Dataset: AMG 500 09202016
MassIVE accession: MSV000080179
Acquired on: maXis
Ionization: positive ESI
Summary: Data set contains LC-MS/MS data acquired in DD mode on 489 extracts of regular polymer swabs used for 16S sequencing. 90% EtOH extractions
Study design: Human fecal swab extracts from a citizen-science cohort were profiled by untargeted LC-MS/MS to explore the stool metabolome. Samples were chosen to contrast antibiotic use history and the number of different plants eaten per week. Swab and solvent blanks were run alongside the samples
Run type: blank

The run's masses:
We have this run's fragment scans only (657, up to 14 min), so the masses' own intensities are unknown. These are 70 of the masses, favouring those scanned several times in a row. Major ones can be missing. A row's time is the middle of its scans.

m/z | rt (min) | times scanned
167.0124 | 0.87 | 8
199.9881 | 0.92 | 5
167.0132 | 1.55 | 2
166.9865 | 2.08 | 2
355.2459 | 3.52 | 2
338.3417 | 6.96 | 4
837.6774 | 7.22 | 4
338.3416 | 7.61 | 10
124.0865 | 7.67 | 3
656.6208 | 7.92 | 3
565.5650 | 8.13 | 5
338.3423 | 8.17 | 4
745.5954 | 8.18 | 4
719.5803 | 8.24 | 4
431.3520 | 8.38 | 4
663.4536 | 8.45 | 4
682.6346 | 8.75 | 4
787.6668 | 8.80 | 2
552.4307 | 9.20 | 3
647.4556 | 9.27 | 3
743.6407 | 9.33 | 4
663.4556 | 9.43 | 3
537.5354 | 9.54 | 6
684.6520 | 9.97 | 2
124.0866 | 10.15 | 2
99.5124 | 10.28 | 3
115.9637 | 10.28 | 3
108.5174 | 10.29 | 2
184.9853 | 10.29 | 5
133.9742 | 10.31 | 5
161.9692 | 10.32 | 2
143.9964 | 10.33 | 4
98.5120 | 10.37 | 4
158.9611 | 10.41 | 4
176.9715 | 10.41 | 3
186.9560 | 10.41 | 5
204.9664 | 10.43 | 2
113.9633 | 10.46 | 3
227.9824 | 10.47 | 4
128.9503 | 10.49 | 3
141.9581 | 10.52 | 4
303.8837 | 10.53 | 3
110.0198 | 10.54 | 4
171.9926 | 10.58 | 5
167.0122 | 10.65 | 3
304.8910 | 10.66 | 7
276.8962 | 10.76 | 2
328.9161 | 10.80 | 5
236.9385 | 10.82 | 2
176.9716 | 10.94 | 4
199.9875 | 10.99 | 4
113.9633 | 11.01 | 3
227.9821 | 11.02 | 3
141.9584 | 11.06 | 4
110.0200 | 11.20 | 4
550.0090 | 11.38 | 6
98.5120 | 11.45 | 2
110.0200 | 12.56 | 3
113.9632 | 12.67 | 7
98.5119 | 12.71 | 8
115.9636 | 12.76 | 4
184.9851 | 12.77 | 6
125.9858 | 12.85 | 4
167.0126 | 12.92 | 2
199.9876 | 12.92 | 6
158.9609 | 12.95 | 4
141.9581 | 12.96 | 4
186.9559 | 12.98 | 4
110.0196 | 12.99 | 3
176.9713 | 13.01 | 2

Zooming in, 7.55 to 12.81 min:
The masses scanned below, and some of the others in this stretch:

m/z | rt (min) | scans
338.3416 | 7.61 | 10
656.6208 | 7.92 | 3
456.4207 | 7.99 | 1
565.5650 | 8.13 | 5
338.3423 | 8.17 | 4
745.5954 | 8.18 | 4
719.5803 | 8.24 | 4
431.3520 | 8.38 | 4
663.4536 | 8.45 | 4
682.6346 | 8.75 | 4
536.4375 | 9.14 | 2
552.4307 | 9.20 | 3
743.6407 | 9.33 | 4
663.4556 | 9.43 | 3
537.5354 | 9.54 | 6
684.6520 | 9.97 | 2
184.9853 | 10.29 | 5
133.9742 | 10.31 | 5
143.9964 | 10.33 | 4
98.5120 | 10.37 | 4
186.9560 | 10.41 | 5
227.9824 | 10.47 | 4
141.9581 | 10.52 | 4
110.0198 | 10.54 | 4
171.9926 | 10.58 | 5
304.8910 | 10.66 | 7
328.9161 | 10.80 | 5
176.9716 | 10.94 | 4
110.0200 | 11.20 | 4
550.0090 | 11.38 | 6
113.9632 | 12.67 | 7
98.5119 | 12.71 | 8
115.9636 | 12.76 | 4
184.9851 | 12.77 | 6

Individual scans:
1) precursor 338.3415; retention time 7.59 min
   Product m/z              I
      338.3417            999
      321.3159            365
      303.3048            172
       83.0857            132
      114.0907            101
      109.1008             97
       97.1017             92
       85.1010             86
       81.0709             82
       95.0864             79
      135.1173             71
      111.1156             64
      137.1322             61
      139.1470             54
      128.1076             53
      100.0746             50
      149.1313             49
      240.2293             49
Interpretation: Ion C22H44NO+, likely [M+H]+ of C22H43NO; structure open. Class: Fatty Acyls.
Peak assignments: 338.3417 = precursor; 321.3159 = C22H41O+ loss of NH3; 303.3048 = C22H39+ loss of H2O + NH3; 149.1313 = C11H17+; 139.1470 = C10H19+; 137.1322 = C10H17+; 135.1173 = C10H15+; 128.1076 = C7H14NO+; 114.0907 = C6H12NO+; 111.1156 = C8H15+; 109.1008 = C8H13+; 100.0746 = C5H10NO+; 97.1017 = C7H13+; 95.0864 = C7H11+; 85.1010 = C6H13+; 83.0857 = C6H11+

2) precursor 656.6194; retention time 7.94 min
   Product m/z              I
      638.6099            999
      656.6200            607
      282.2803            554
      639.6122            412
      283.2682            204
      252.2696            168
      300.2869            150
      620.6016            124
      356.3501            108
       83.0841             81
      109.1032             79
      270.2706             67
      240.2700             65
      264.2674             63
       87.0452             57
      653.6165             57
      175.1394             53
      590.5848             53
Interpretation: Ion C40H82NO5+, likely [M+H]+ of C40H81NO5; structure open. Class: Sphingolipids.
Peak assignments: 656.6200 = precursor; 638.6099 = C40H80NO4+ loss of H2O; 590.5848 = C39H76NO2+; 356.3501 = C22H46NO2+; 282.2803 = C18H36NO+; 264.2674 = C18H34N+; 252.2696 = C17H34N+

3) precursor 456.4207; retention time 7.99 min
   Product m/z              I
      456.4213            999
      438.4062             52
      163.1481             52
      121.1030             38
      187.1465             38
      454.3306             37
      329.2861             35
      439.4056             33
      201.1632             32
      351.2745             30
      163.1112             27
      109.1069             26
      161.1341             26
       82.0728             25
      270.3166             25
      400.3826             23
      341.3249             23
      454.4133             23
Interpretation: Ion formula probably C31H54NO+.

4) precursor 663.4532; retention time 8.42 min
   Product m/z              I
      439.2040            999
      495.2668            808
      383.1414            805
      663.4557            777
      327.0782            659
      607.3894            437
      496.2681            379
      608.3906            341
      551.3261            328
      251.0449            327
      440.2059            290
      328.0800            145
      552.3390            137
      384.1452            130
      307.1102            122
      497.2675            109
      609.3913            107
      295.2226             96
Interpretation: [M+H]+ of C42H63O4P. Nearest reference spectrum Tris(2,4-di-tert-butylphenyl)phosphate, CC(C)(C)c1ccc(OP(=O)(Oc2ccc(C(C)(C)C)cc2C(C)(C)C)Oc2ccc(C(C)(C)C)cc2C(C)(C)C)c(C(C)(C)C)c1; the fit is partial, so an isomer is as likely.
Peak assignments: 663.4557 = precursor; 607.3894 = C38H56O4P+ loss of C4H8; 551.3261 = C34H48O4P+; 495.2668 = C30H40O4P+; 439.2040 = C26H32O4P+; 383.1414 = C22H24O4P+

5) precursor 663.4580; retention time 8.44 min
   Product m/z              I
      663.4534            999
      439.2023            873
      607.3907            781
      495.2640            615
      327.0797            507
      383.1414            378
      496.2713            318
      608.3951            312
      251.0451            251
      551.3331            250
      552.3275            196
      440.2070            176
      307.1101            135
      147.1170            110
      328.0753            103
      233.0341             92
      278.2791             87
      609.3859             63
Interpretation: [M+H]+ of C42H63O4P. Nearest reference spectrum Tris(2,4-di-tert-butylphenyl)phosphate, CC(C)(C)c1ccc(OP(=O)(Oc2ccc(C(C)(C)C)cc2C(C)(C)C)Oc2ccc(C(C)(C)C)cc2C(C)(C)C)c(C(C)(C)C)c1; the fit is partial, so an isomer is as likely.
Peak assignments: 663.4534 = precursor; 607.3907 = C38H56O4P+ loss of C4H8; 496.2713 = C30H41O4P+•; 495.2640 = C30H40O4P+; 439.2023 = C26H32O4P+; 383.1414 = C22H24O4P+

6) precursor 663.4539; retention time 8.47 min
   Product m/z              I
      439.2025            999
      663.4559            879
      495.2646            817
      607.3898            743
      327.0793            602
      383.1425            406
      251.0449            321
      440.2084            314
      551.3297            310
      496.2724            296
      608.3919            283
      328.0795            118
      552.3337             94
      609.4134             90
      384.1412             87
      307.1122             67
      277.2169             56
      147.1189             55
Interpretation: C42H63O4P, [M+H]+: Tris(2,4-di-tert-butylphenyl)phosphate or an isomer (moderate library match). CC(C)(C)c1ccc(OP(=O)(Oc2ccc(C(C)(C)C)cc2C(C)(C)C)Oc2ccc(C(C)(C)C)cc2C(C)(C)C)c(C(C)(C)C)c1.
Peak assignments: 663.4559 = precursor; 607.3898 = C38H56O4P+ loss of C4H8; 551.3297 = C34H48O4P+; 496.2724 = C30H41O4P+•; 495.2646 = C30H40O4P+; 439.2025 = C26H32O4P+; 383.1425 = C22H24O4P+

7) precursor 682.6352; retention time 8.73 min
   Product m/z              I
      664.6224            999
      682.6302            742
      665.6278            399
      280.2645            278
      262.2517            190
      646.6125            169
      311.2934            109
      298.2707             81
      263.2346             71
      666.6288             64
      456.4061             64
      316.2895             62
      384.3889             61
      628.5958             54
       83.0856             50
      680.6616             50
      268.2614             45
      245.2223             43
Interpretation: Ion C42H84NO5+, likely [M+H]+ of C42H83NO5; structure open. Class: Sphingolipids.
Peak assignments: 682.6302 = precursor; 664.6224 = C42H82NO4+ loss of H2O; 646.6125 = C42H80NO3+ loss of 2 H2O; 456.4061 = C27H54NO4+; 311.2934 = C20H39O2+; 280.2645 = C18H34NO+; 268.2614 = C17H34NO+; 262.2517 = C18H32N+; 83.0856 = C6H11+

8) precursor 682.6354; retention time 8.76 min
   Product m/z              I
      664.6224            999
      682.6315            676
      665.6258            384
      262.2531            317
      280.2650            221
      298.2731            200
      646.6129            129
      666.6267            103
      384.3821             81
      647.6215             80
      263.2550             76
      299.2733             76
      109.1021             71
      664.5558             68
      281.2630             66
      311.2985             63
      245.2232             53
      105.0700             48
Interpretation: Ion C42H84NO5+, likely [M+H]+ of C42H83NO5; structure open.
Peak assignments: 682.6315 = precursor; 664.6224 = C42H82NO4+ loss of H2O; 646.6129 = C42H80NO3+ loss of 2 H2O; 384.3821 = C24H50NO2+; 299.2733 = C22H35+; 298.2731 = C18H36NO2+; 280.2650 = C18H34NO+; 262.2531 = C18H32N+; 105.0700 = C8H9+

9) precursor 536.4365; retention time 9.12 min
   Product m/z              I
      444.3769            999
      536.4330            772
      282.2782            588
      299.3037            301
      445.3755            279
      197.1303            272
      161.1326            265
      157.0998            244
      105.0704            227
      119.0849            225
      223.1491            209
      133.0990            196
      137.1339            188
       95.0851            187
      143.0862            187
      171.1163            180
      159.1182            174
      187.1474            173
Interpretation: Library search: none. Formula: undetermined.

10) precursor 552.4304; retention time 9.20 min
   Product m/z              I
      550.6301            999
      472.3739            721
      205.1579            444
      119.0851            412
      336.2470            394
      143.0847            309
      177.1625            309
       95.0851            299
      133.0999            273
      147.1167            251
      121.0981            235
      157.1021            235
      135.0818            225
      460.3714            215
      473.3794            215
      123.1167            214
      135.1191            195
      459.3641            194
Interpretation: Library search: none. Formula: undetermined.

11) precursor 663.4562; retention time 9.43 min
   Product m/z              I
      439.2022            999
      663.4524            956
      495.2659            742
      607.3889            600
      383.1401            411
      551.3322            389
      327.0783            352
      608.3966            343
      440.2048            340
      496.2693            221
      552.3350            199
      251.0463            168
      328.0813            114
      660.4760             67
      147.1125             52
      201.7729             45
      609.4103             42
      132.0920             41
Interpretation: C42H63O4P, [M+H]+: Tris(2,4-di-tert-butylphenyl)phosphate or an isomer (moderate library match). CC(C)(C)c1ccc(OP(=O)(Oc2ccc(C(C)(C)C)cc2C(C)(C)C)Oc2ccc(C(C)(C)C)cc2C(C)(C)C)c(C(C)(C)C)c1.
Peak assignments: 663.4524 = precursor; 608.3966 = C38H57O4P+•; 607.3889 = C38H56O4P+ loss of C4H8; 552.3350 = C34H49O4P+•; 495.2659 = C30H40O4P+; 439.2022 = C26H32O4P+; 383.1401 = C22H24O4P+

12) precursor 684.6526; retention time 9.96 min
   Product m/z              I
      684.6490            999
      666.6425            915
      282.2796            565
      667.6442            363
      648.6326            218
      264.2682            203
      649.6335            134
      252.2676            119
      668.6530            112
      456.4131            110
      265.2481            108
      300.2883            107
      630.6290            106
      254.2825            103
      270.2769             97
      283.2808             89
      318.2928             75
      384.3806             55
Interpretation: The ion is C42H86NO5+.
Peak assignments: 684.6490 = precursor; 666.6425 = C42H84NO4+ loss of H2O; 384.3806 = C24H50NO2+; 300.2883 = C18H38NO2+; 282.2796 = C18H36NO+; 264.2682 = C18H34N+; 254.2825 = C17H36N+; 252.2676 = C17H34N+

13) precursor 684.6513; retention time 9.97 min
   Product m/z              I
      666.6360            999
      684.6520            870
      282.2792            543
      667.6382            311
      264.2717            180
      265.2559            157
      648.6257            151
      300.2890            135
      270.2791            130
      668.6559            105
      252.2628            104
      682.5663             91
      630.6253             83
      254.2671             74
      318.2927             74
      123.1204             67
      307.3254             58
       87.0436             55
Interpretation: Ion C42H86NO5+, likely [M+H]+ of C42H85NO5; structure open. Class: Sphingolipids.
Peak assignments: 684.6520 = precursor; 666.6360 = C42H84NO4+ loss of H2O; 648.6257 = C42H82NO3+ loss of 2 H2O; 300.2890 = C18H38NO2+; 282.2792 = C18H36NO+; 270.2791 = C17H36NO+; 87.0436 = C4H7O2+

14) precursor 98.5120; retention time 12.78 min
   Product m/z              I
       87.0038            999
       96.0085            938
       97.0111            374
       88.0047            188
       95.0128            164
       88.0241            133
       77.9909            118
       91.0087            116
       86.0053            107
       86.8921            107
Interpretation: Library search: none. Formula: undetermined.

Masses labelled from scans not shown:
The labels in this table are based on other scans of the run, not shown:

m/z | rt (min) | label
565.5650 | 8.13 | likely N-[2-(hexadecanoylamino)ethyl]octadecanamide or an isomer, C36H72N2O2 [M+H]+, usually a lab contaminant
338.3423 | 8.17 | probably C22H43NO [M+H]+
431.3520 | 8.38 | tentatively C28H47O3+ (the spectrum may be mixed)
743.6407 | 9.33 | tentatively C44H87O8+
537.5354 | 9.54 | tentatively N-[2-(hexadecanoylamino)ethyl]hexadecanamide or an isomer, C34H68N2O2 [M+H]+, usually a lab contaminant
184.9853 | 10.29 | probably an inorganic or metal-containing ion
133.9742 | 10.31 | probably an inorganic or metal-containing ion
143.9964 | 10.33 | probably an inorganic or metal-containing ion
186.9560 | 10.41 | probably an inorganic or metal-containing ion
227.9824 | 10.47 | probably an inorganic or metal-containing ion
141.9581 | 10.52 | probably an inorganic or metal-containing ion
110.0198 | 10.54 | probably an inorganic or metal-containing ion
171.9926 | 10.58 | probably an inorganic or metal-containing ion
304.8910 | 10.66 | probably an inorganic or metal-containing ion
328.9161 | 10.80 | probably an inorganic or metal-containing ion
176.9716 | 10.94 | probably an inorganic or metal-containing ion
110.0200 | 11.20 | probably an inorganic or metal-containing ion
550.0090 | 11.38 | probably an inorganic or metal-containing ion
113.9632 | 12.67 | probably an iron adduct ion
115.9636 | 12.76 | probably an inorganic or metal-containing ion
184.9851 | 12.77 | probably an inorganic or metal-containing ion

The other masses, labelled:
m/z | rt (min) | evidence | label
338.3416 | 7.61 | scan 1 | probably C22H43NO [M+H]+
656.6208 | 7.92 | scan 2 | probably C40H81NO5 [M+H]+
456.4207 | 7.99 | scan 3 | tentatively C31H54NO+
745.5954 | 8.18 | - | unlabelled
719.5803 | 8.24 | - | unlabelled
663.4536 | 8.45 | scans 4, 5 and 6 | tentatively Tris(2,4-di-tert-butylphenyl)phosphate or an isomer, C42H63O4P [M+H]+, usually a lab contaminant
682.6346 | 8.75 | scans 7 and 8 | probably C42H83NO5 [M+H]+
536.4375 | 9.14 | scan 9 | unlabelled
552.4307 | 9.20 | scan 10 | unlabelled
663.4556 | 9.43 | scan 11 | tentatively Tris(2,4-di-tert-butylphenyl)phosphate or an isomer, C42H63O4P [M+H]+, usually a lab contaminant
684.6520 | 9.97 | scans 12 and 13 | probably C42H85NO5 [M+H]+
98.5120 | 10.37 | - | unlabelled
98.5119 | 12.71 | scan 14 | unlabelled